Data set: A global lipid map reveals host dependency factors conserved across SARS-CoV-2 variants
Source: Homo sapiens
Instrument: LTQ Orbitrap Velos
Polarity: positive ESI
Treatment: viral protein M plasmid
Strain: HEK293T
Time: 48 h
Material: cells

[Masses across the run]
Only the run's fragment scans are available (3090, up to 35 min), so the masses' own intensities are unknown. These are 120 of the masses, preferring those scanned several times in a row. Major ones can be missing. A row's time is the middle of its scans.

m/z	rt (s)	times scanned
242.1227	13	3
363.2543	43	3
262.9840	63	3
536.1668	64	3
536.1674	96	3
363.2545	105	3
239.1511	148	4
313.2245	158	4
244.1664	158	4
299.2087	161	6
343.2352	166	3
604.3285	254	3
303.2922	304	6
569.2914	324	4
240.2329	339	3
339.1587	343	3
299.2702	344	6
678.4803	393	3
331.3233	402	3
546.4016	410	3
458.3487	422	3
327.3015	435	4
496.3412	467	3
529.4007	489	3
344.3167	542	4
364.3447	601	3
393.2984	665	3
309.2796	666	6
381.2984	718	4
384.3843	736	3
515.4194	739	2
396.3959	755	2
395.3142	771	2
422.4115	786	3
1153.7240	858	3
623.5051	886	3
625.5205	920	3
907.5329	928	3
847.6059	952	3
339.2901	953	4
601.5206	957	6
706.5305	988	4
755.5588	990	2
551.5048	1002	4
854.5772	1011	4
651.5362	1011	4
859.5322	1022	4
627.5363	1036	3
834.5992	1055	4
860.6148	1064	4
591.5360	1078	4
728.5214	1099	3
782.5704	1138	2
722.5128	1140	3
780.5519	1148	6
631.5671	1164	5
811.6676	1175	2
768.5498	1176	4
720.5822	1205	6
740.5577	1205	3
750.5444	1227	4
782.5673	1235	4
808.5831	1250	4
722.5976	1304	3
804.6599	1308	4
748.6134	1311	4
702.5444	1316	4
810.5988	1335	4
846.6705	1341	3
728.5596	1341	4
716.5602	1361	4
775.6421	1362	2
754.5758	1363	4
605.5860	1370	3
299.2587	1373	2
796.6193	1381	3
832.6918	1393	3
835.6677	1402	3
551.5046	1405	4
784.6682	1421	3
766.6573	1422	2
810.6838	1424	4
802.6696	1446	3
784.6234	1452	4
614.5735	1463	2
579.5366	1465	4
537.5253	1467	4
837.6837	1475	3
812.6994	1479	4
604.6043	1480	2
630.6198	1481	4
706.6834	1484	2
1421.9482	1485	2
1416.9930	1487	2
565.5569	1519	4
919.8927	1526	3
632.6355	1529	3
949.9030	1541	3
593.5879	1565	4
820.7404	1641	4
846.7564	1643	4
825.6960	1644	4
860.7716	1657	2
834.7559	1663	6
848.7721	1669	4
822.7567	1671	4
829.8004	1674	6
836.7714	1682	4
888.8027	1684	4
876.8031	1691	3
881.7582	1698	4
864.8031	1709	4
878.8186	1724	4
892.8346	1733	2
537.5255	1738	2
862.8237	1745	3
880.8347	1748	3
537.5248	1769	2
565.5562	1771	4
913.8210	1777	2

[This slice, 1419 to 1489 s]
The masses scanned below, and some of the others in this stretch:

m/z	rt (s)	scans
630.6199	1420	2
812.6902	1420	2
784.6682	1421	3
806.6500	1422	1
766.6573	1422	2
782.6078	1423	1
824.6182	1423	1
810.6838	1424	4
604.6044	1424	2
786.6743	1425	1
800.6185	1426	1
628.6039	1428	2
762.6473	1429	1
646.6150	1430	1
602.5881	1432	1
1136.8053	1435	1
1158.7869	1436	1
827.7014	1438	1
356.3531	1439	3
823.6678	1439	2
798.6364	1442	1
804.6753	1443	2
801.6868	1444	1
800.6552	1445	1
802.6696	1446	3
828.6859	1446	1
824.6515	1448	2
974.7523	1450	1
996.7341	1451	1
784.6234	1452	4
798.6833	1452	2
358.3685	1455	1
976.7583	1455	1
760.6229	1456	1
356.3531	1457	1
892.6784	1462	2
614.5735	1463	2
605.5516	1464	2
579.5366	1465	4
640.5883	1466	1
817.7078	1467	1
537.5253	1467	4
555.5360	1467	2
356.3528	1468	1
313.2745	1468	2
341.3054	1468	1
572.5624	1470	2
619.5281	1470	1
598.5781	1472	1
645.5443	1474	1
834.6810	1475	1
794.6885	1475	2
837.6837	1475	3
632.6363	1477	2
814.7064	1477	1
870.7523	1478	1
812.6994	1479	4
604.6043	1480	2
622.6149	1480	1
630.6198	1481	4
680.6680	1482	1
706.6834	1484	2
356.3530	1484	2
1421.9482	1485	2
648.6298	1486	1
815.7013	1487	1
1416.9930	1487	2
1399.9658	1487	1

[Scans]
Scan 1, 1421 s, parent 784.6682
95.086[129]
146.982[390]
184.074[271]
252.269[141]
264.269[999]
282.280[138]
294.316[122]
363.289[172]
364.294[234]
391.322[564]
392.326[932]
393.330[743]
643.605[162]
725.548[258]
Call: Level 3: HexCer 18:1;O2/22:0 | C46H89NO8 | [M+H]+.
Peaks: 643.605 C43H79O3+; 391.322 C25H43O3+; 363.289 C23H39O3+; 294.316 C20H40N+; 282.280 C18H36NO+; 264.269 C18H34N+; 252.269 C17H34N+; 95.086 C7H11+

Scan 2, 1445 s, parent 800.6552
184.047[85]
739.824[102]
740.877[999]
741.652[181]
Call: Ion formula probably C46H91NO7P+. This scan alone may not settle the call. Some main peaks are unassigned, so the spectrum may be mixed.

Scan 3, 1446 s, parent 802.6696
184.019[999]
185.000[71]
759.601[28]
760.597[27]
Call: Composition C46H93NO7P+; not identified further. This scan alone may not settle the call. Some main peaks are unassigned, so the spectrum may be mixed.

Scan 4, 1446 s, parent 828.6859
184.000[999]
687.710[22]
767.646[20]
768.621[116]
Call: Ion formula probably C48H95NO7P+. This scan alone may not settle the call.

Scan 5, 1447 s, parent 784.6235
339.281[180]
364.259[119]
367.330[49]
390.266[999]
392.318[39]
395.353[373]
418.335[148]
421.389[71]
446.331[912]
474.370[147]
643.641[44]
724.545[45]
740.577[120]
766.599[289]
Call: Ion formula probably C45H87NO7P+. Class: Glycerophospholipids. This scan alone may not settle the call.
Peaks: 643.641 C44H83O2+; 474.370 C26H53NO4P+; 395.353 C25H47O3+; 390.266 C23H36NO4+

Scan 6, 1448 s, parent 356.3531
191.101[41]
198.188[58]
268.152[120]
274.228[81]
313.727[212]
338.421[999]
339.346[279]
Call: Composition C22H46NO2+; not identified further. Some main peaks are unassigned, so the spectrum may be mixed.

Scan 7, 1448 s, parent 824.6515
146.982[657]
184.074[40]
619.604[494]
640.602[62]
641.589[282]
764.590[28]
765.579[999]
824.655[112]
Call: Ion formula probably C46H92NNaO7P+. Class: Glycerophospholipids.
Peaks: 824.655 C46H92NNaO7P+ (precursor); 765.579 C43H83NaO7P+ loss of C3H9N; 146.982 C2H5NaO4P+

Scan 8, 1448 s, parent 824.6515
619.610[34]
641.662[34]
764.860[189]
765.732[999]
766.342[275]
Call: Ion formula probably C46H92NNaO7P+. Another ion of the same compound would help confirm this. Some main peaks are unassigned, so the spectrum may be mixed.

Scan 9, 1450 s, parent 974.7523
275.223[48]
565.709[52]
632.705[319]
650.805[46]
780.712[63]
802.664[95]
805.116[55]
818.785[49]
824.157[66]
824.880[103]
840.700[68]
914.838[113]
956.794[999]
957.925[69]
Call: Ion formula probably C54H104NO13+. This scan alone may not settle the call. Some main peaks are unassigned, so the spectrum may be mixed.

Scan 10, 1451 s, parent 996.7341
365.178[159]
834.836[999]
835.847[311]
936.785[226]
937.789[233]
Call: Ion formula probably C54H103NNaO13+. This scan alone may not settle the call.

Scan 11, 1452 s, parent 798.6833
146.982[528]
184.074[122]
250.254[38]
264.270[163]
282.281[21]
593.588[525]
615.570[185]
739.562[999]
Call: Ion formula probably C47H92NO8+. This scan alone may not settle the call.

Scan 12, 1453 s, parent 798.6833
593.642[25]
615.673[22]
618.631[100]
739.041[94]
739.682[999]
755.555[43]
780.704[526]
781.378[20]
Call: Ion formula probably C47H92NO8+.
Peaks: 739.682 C46H91O6+ loss of CHNO2

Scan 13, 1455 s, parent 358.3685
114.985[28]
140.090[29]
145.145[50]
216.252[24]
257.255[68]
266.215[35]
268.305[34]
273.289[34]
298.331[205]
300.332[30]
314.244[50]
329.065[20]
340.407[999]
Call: Ion formula probably C22H48NO2+.

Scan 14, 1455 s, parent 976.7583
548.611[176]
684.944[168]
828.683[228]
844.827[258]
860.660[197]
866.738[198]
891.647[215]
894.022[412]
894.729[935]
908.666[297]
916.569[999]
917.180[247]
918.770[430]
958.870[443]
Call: Ion formula probably C54H104NO13+. The selected precursor is its M+2 isotope peak.

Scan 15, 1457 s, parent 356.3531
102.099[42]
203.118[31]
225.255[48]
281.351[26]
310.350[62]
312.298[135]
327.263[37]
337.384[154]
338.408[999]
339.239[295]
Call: Ion formula probably C22H46NO2+. Some main peaks are unassigned, so the spectrum may be mixed.

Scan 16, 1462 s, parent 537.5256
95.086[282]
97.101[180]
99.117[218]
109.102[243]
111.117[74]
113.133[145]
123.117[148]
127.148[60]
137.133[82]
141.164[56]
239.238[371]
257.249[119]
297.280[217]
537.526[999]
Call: Tentative formulas, best first: C35H69O3+, score 0.89. If right, neutral C35H68O3, [M+H]+. Under C35H69O3+: assigned product ions: 297.280 C19H37O2+, 257.249 C16H33O2+, 239.238 C16H31O+, 141.164 C10H21+, 137.133 C10H17+, 127.148 C9H19+, 123.117 C9H15+, 113.133 C8H17+, 111.117 C8H15+, 109.102 C8H13+, 99.117 C7H15+, 97.101 C7H13+, 95.086 C7H11+.

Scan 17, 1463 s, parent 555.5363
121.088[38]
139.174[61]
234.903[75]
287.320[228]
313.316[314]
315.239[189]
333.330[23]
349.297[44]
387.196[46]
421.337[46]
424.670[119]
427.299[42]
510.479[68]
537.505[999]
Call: Ion formula probably C35H71O4+. Another ion of the same compound would help confirm this. Some main peaks are unassigned, so the spectrum may be mixed.

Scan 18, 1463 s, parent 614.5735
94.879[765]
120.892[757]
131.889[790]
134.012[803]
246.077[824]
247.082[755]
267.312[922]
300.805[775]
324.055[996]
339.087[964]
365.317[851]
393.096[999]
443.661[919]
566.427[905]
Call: Ion formula probably C37H76NO5+. This scan alone may not settle the call.

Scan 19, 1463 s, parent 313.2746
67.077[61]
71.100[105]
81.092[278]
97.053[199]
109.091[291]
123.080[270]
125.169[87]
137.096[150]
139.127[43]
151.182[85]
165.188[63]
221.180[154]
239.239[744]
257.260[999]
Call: Ion formula probably C19H37O3+. This scan alone may not settle the call. Some main peaks are unassigned, so the spectrum may be mixed.

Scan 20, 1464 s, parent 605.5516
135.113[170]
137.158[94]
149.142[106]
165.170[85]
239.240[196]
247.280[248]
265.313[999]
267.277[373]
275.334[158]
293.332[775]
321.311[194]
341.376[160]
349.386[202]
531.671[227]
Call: Ion formula probably C39H73O4+. Some main peaks are unassigned, so the spectrum may be mixed.

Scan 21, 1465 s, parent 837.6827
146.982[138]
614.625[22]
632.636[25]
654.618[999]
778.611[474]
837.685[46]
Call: Probably SM 42:1;O2, C47H95N2O6P, as [M+Na]+.
Peaks: 837.685 C47H95N2NaO6P+ (precursor); 778.611 C44H86NNaO6P+ loss of C3H9N; 146.982 C2H5NaO4P+

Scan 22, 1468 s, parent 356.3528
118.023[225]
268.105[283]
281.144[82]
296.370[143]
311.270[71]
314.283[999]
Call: Composition C22H46NO2+; not identified further. Some main peaks are unassigned, so the spectrum may be mixed.

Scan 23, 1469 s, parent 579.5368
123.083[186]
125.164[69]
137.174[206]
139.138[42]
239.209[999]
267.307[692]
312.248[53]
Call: Composition C37H71O4+; not identified further. This scan alone may not settle the call.

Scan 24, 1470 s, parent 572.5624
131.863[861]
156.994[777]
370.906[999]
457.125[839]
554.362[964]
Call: Ion formula probably C35H74NO4+. This scan alone may not settle the call.

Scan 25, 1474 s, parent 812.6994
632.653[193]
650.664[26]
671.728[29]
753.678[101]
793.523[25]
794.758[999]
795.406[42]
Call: Ion formula probably C48H94NO8+. Some main peaks are unassigned, so the spectrum may be mixed.

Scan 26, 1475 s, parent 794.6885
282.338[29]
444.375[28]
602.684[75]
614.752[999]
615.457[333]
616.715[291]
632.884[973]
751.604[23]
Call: Composition C48H92NO7+; not identified further. This scan alone may not settle the call. Some main peaks are unassigned, so the spectrum may be mixed.

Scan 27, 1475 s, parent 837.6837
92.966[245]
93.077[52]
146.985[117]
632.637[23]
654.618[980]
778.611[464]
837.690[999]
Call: Probably SM 42:1;O2, C47H95N2O6P, as [M+Na]+.
Peaks: 837.690 C47H95N2NaO6P+ (precursor); 778.611 C44H86NNaO6P+ loss of C3H9N; 146.985 C4H4O4P+

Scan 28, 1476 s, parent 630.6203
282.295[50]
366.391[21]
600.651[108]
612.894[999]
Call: Composition C42H80NO2+; not identified further. This scan alone may not settle the call. Some main peaks are unassigned, so the spectrum may be mixed.

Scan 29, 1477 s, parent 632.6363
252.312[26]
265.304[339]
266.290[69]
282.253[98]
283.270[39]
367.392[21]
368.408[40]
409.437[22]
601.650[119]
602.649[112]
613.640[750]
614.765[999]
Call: Ion formula probably C42H82NO2+. This scan alone may not settle the call. Some main peaks are unassigned, so the spectrum may be mixed.

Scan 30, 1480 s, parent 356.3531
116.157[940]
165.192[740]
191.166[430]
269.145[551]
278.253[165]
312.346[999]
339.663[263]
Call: Composition C22H46NO2+; not identified further. Some main peaks are unassigned, so the spectrum may be mixed.

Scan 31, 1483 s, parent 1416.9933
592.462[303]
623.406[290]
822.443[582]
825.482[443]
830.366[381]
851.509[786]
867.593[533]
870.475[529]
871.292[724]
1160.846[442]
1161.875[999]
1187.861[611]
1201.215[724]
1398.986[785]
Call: Ion formula probably C77H144NO17P2+.

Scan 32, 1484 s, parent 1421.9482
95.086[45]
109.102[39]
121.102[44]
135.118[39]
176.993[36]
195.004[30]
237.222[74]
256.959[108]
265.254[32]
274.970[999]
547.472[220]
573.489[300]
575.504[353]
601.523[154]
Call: A weak lead: CL 68:5, C77H140O17P2, [M+Na]+. Another ion of the same compound would help confirm this.
Peaks: 274.970 C3H10NaO9P2+; 256.959 C3H8NaO8P2+; 237.222 C16H29O+; 121.102 C9H13+; 95.086 C7H11+

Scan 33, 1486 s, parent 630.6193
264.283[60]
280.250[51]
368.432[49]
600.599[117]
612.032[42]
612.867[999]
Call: Reads as inorganic or metal-containing ion.

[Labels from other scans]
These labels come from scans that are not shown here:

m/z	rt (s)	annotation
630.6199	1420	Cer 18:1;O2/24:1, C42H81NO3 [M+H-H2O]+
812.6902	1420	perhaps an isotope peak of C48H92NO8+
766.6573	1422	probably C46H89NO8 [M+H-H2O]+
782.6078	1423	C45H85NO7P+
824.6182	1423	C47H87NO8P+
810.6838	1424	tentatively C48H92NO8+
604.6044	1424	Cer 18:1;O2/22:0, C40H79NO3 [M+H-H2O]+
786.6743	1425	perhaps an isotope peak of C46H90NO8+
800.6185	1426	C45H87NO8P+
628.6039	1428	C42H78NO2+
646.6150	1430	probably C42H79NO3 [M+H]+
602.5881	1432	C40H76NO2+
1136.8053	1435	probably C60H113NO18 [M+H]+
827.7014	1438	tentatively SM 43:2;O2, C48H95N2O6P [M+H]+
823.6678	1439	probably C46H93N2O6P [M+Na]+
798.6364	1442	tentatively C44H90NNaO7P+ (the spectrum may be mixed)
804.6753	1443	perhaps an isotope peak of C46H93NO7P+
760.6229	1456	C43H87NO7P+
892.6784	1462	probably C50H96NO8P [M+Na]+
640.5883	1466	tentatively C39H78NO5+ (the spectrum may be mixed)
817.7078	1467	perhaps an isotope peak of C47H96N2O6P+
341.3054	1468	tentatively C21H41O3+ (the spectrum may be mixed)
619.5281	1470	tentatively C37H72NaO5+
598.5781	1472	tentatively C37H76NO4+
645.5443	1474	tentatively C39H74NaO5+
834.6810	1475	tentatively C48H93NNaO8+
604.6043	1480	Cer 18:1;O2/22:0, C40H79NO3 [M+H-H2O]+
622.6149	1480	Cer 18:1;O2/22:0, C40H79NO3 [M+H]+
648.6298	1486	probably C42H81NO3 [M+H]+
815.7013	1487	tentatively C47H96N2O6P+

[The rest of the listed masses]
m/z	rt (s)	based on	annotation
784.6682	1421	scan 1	HexCer 18:1;O2/22:0, C46H89NO8 [M+H]+
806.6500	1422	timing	probably [M+Na]+ of the molecule that gives 784.6682 (HexCer 18:1;O2/22:0)
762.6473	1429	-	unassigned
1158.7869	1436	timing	probably [M+Na]+ of the molecule that gives 1136.8053 (C60H113NO18)
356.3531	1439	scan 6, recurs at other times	probably C22H46NO2+ (the spectrum may be mixed) (perhaps background, or a peak's tail)
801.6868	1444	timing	probably [M+H]+ of the molecule that gives 823.6678 (C46H93N2O6P)
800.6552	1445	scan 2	tentatively C46H91NO7P+ (the spectrum may be mixed)
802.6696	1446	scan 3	probably C46H93NO7P+ (the spectrum may be mixed)
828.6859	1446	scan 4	tentatively C48H95NO7P+
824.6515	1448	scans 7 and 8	tentatively C46H92NNaO7P+
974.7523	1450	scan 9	tentatively C54H104NO13+ (the spectrum may be mixed)
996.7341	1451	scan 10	tentatively C54H103NNaO13+
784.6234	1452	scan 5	tentatively C45H87NO7P+
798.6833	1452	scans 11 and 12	tentatively C47H92NO8+
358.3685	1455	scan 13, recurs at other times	tentatively C22H48NO2+ (perhaps background, or a peak's tail)
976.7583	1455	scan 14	perhaps an isotope peak of C54H104NO13+
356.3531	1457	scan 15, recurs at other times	tentatively C22H46NO2+ (the spectrum may be mixed) (perhaps background, or a peak's tail)
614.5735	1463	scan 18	tentatively C37H76NO5+
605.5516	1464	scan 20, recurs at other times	tentatively C39H73O4+ (the spectrum may be mixed) (perhaps background, or a peak's tail)
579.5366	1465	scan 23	probably C37H71O4+
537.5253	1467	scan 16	unassigned
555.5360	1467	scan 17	tentatively C35H71O4+ (the spectrum may be mixed)
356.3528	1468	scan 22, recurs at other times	probably C22H46NO2+ (the spectrum may be mixed) (perhaps background, or a peak's tail)
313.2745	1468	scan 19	tentatively C19H37O3+ (the spectrum may be mixed)
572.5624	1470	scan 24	tentatively C35H74NO4+
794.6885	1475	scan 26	probably C48H92NO7+ (the spectrum may be mixed)
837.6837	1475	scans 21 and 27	likely SM 42:1;O2, C47H95N2O6P [M+Na]+
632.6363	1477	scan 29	tentatively C42H82NO2+ (the spectrum may be mixed)
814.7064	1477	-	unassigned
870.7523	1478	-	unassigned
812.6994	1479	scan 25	tentatively C48H94NO8+ (the spectrum may be mixed)
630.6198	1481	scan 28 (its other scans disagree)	probably C42H80NO2+ (the spectrum may be mixed)
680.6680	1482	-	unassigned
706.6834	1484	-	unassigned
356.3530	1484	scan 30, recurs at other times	probably C22H46NO2+ (the spectrum may be mixed) (perhaps background, or a peak's tail)
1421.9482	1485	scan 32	tentatively CL 68:5, C77H140O17P2 [M+Na]+
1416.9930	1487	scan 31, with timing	probably [M+NH4]+ of the molecule that gives 1421.9482 (tentatively CL 68:5)
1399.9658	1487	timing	probably [M+H]+ of the molecule that gives 1421.9482 (tentatively CL 68:5)

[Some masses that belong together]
- At 1421 s, 2 masses probably come from one molecule, HexCer 18:1;O2/22:0 (C46H89NO8): 784.6682 [M+H]+ and 806.6500 [M+Na]+.
- At 1435 s, 2 masses probably come from one molecule, C60H113NO18: 1136.8053 [M+H]+ and 1158.7869 [M+Na]+.
- At 1439 s, 2 masses probably come from one molecule, C46H93N2O6P: 823.6678 [M+Na]+ and 801.6868 [M+H]+.
- At 1485 s, 3 masses probably come from one molecule, tentatively CL 68:5 (C77H140O17P2): 1421.9482 [M+Na]+, 1399.9658 [M+H]+ and 1416.9930 [M+NH4]+.